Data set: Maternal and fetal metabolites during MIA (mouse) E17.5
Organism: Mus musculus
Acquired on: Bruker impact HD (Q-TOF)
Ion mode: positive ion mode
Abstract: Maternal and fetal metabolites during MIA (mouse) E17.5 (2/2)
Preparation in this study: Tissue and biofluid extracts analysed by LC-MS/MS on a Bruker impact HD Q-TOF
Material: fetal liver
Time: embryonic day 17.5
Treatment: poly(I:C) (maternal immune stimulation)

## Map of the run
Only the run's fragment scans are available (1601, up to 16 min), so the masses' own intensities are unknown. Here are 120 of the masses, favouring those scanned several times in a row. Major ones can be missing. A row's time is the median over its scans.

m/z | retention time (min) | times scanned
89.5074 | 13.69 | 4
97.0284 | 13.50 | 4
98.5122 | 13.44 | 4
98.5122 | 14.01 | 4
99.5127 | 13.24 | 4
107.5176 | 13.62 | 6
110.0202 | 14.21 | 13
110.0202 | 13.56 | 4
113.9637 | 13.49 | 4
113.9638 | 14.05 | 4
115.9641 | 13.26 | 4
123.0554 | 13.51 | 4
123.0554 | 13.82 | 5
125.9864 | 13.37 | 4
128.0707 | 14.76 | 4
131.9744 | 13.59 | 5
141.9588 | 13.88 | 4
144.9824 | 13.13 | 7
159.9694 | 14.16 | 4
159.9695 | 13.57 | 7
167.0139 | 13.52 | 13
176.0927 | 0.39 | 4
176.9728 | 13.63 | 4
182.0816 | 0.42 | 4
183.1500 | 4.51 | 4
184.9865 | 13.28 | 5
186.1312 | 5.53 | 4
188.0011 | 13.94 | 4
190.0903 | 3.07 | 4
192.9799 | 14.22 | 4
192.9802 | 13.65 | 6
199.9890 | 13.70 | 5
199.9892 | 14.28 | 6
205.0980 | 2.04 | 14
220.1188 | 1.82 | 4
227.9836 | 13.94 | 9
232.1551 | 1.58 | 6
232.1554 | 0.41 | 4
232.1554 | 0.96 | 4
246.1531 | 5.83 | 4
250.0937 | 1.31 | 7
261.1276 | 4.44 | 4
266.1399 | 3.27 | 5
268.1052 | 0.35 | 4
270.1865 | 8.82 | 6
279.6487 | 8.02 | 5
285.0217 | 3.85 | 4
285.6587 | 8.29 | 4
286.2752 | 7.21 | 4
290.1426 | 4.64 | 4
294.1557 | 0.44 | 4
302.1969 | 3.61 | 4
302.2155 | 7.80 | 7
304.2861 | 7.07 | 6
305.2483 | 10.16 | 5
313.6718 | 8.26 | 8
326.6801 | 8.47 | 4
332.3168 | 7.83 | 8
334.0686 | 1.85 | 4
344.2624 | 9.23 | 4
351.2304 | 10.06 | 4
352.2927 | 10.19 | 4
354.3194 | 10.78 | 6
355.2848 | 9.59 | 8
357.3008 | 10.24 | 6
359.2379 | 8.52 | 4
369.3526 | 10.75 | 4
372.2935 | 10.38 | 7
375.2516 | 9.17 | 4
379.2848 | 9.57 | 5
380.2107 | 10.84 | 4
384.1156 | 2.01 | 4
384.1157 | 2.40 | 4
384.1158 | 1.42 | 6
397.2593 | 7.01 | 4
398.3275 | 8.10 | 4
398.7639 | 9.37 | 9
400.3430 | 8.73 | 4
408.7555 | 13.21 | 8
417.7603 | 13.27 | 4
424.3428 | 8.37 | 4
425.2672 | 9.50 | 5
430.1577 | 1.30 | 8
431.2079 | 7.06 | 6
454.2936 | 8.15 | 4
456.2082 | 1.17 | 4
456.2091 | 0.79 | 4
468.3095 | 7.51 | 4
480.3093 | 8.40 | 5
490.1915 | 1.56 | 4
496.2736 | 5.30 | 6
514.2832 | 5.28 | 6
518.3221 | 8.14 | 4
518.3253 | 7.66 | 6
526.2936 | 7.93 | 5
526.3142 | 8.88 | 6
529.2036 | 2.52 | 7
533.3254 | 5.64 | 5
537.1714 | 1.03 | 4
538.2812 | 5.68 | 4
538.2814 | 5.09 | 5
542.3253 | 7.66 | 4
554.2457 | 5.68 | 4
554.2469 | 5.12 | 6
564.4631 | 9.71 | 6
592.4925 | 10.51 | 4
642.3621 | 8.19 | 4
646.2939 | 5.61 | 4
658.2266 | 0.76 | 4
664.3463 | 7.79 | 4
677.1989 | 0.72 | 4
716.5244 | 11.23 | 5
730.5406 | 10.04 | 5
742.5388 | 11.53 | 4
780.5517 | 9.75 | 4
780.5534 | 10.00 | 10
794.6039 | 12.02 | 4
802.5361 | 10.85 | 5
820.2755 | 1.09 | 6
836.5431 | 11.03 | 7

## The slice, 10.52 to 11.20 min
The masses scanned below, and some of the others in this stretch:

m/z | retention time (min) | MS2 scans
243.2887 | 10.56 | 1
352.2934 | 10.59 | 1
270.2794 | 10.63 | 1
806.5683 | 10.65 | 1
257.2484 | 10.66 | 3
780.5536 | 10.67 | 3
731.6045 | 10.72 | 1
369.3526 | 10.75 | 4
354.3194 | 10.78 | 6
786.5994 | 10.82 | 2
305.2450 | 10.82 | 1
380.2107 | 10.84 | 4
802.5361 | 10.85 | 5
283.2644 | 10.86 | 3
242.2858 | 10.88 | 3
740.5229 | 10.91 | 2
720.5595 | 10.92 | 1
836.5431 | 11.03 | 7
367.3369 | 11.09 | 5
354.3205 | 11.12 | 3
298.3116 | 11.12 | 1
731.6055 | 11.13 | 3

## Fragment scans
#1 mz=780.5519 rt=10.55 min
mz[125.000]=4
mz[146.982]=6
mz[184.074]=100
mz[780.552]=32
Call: C44H79NO8P+; most likely C44H78NO8P as [M+H]+. No structure assigned. Class: Glycerophospholipids.
Annotated peaks: 780.552 = C44H79NO8P+ (precursor); 184.074 = C5H15NO4P+; 125.000 = C2H6O4P+

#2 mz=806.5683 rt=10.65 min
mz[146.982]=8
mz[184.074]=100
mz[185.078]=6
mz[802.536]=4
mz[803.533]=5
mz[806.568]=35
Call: C46H81NO8P+; most likely C46H80NO8P as [M+H]+. No structure assigned. Class: Glycerophospholipids.
Annotated peaks: 806.568 = C46H81NO8P+ (precursor); 184.074 = C5H15NO4P+

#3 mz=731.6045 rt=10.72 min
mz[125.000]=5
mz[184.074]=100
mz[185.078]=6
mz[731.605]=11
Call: Level 3: SM 36:1;O2 | C41H83N2O6P | [M+H]+.
Annotated peaks: 731.605 = C41H84N2O6P+ (precursor); 184.074 = C5H15NO4P+; 125.000 = C2H6O4P+

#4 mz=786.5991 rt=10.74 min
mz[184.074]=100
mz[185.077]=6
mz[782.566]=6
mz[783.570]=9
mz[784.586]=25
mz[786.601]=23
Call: The ion is C44H85NO8P+. Class: Glycerophospholipids.
Annotated peaks: 786.601 = C44H85NO8P+ (precursor); 184.074 = C5H15NO4P+

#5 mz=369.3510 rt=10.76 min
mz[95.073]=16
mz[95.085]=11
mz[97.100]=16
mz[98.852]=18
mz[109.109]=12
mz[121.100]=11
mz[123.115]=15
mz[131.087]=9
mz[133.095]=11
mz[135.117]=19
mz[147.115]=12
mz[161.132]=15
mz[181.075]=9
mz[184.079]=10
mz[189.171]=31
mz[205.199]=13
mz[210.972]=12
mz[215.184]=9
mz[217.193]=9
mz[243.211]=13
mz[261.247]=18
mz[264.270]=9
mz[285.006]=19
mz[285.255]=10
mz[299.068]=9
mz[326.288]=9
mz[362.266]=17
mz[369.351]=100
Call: The ion is C27H45+. This scan alone may not settle the call.

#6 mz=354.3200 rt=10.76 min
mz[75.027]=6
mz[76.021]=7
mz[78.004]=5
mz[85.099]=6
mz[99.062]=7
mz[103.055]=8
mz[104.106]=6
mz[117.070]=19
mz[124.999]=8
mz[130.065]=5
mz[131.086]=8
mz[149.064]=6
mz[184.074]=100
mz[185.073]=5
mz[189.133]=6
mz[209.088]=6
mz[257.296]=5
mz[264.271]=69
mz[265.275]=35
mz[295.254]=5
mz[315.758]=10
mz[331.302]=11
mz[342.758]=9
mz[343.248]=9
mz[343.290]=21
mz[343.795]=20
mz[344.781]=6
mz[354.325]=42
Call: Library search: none. No confident formula. By mass alone: 131.086 C10H11+, 130.065 C9H8N+, 117.070 C9H9+, 103.055 C8H7+.

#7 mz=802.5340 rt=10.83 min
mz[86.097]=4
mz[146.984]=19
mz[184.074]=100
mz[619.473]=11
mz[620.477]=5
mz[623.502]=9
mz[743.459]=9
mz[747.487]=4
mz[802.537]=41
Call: The ion is C44H78NNaO8P+. Class: Glycerophospholipids.
Annotated peaks: 802.537 = C44H78NNaO8P+ (precursor); 743.459 = C41H69NaO8P+ loss of C3H9N; 146.984 = C4H4O4P+; 86.097 = C5H12N+

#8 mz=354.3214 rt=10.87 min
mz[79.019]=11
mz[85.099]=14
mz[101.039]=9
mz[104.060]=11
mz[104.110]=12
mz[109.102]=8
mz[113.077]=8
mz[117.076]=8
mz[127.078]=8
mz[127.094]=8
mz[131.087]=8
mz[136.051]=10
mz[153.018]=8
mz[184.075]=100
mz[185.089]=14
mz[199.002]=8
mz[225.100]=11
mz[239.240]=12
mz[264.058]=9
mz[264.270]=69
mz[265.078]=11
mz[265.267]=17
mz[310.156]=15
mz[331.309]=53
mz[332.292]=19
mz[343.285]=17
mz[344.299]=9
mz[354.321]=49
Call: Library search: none. No confident formula. By mass alone: 109.102 C8H13+, 101.039 C8H5+.

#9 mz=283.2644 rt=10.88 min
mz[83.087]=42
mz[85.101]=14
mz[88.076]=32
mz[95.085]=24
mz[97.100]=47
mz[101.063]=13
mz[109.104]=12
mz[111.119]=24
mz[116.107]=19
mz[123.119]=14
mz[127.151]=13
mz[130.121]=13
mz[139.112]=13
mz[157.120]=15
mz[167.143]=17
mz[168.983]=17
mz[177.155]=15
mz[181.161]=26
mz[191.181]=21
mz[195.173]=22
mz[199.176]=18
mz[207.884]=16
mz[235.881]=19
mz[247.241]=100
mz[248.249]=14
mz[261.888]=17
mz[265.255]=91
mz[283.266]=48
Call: The ion is C18H35O2+.

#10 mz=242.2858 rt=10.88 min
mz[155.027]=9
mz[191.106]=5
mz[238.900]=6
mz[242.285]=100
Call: Tentative composition C16H36N+.

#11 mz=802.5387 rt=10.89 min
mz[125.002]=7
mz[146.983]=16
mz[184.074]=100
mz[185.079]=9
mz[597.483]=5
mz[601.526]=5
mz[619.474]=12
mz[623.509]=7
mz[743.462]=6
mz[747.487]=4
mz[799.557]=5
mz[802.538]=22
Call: C46H77NO8P+; most likely C46H76NO8P as [M+H]+. No structure assigned.
Annotated peaks: 802.538 = C46H77NO8P+ (precursor); 743.462 = C43H68O8P+ loss of C3H9N; 184.074 = C5H15NO4P+; 146.983 = C4H4O4P+

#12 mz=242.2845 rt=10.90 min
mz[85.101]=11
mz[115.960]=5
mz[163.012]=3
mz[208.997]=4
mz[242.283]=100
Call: The ion is C16H36N+.

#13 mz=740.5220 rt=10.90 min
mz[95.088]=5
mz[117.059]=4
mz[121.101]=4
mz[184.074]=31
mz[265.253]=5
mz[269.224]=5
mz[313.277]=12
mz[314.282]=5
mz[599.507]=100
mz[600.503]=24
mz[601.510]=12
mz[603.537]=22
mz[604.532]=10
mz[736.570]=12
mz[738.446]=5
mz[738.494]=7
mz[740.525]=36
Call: The ion is C41H75NO8P+. Class: Glycerophospholipids.
Annotated peaks: 740.525 = C41H75NO8P+ (precursor); 604.532 = C38H70NO4+; 603.537 = C39H71O4+; 599.507 = C39H67O4+; 313.277 = C22H35N+•; 265.253 = C18H33O+; 184.074 = C5H15NO4P+; 121.101 = C9H13+

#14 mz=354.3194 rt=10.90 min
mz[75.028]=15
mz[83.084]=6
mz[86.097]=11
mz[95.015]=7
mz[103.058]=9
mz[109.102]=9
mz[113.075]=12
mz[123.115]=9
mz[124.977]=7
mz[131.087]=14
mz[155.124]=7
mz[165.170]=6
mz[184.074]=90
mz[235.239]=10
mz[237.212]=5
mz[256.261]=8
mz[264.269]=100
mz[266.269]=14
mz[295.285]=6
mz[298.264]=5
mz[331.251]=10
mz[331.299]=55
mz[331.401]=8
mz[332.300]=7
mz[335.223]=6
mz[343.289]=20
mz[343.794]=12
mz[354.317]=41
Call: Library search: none. No confident formula. By mass alone: 109.102 C8H13+, 86.097 C5H12N+.

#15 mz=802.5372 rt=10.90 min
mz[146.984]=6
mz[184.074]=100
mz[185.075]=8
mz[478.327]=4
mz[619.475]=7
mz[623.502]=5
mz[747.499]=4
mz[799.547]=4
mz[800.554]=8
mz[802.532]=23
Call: C46H77NO8P+; most likely C46H76NO8P as [M+H]+. No structure assigned. This scan alone may not settle the call.
Annotated peaks: 802.532 = C46H77NO8P+ (precursor); 184.074 = C5H15NO4P+; 146.984 = C4H4O4P+

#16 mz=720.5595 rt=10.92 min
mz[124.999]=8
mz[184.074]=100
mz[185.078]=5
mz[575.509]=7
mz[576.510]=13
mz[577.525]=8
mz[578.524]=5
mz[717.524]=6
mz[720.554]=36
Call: Probably PC 31:0, C39H78NO8P, as [M+H]+.
Annotated peaks: 720.554 = C39H79NO8P+ (precursor); 578.524 = C33H73NO4P+; 576.510 = C33H71NO4P+; 184.074 = C5H15NO4P+; 124.999 = C2H6O4P+

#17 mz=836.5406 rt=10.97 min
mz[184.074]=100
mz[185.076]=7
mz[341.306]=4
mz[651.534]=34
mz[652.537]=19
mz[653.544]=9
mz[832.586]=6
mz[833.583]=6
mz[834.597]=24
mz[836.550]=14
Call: phosphatidylserine; PS 40:6; C46H78NO10P; [M+H]+.
Annotated peaks: 836.550 = C46H79NO10P+ (precursor); 341.306 = C21H41O3+

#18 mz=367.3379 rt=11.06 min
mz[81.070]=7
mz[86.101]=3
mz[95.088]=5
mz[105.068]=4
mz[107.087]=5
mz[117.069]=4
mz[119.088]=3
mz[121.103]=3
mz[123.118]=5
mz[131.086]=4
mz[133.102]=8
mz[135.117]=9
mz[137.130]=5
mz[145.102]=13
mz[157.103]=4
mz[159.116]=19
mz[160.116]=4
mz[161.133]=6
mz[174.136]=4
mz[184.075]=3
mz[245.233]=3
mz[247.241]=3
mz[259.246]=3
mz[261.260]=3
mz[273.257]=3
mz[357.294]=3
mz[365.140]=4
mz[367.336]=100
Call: Tentative composition C27H43+.

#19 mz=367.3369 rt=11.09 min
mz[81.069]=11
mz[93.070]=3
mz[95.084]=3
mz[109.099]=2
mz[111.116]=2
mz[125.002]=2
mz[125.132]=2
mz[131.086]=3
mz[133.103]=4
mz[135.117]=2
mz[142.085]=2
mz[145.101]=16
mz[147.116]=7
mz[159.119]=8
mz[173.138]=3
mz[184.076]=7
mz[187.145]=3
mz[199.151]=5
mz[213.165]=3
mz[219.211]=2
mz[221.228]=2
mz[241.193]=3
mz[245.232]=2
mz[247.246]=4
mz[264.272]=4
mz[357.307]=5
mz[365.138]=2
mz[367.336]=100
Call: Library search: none. No confident formula. By mass alone: 145.101 C11H13+, 135.117 C10H15+, 131.086 C10H11+, 125.132 C9H17+, 111.116 C8H15+, 93.070 C7H9+.

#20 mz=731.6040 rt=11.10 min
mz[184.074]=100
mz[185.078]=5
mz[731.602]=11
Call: sphingomyelin; SM 36:1;O2; C41H83N2O6P; [M+H]+.
Annotated peaks: 731.602 = C41H84N2O6P+ (precursor); 184.074 = C5H15NO4P+

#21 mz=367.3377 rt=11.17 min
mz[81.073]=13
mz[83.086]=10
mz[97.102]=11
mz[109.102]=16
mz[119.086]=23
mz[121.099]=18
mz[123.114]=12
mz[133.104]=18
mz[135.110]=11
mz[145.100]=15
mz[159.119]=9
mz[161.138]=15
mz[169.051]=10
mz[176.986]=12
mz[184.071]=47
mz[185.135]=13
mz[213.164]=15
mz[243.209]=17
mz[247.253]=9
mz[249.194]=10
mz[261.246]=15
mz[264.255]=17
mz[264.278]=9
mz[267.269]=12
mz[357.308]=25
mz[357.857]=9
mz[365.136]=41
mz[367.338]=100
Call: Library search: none. No confident formula. By mass alone: 119.086 C9H11+, 109.102 C8H13+, 97.102 C7H13+, 83.086 C6H11+.

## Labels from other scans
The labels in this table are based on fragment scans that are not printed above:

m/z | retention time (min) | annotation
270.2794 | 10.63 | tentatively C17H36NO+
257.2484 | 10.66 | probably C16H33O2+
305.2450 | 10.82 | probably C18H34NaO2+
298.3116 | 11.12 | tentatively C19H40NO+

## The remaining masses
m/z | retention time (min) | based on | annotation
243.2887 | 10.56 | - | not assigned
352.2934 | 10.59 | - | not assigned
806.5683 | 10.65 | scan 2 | probably C46H80NO8P [M+H]+
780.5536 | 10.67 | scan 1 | probably C44H78NO8P [M+H]+
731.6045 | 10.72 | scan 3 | SM 36:1;O2, C41H83N2O6P [M+H]+
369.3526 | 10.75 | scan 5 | probably C27H45+
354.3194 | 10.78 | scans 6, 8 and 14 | not assigned
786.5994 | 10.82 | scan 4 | C44H85NO8P+
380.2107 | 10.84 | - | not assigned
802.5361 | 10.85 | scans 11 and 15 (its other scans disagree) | probably C46H76NO8P [M+H]+
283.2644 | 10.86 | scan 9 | probably C18H35O2+
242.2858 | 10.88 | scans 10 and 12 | tentatively C16H36N+
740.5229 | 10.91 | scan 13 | C41H75NO8P+
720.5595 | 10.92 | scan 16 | likely PC 31:0, C39H78NO8P [M+H]+
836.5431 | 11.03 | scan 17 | PS 40:6, C46H78NO10P [M+H]+
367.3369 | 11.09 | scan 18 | tentatively C27H43+
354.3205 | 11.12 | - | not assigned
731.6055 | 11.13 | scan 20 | SM 36:1;O2, C41H83N2O6P [M+H]+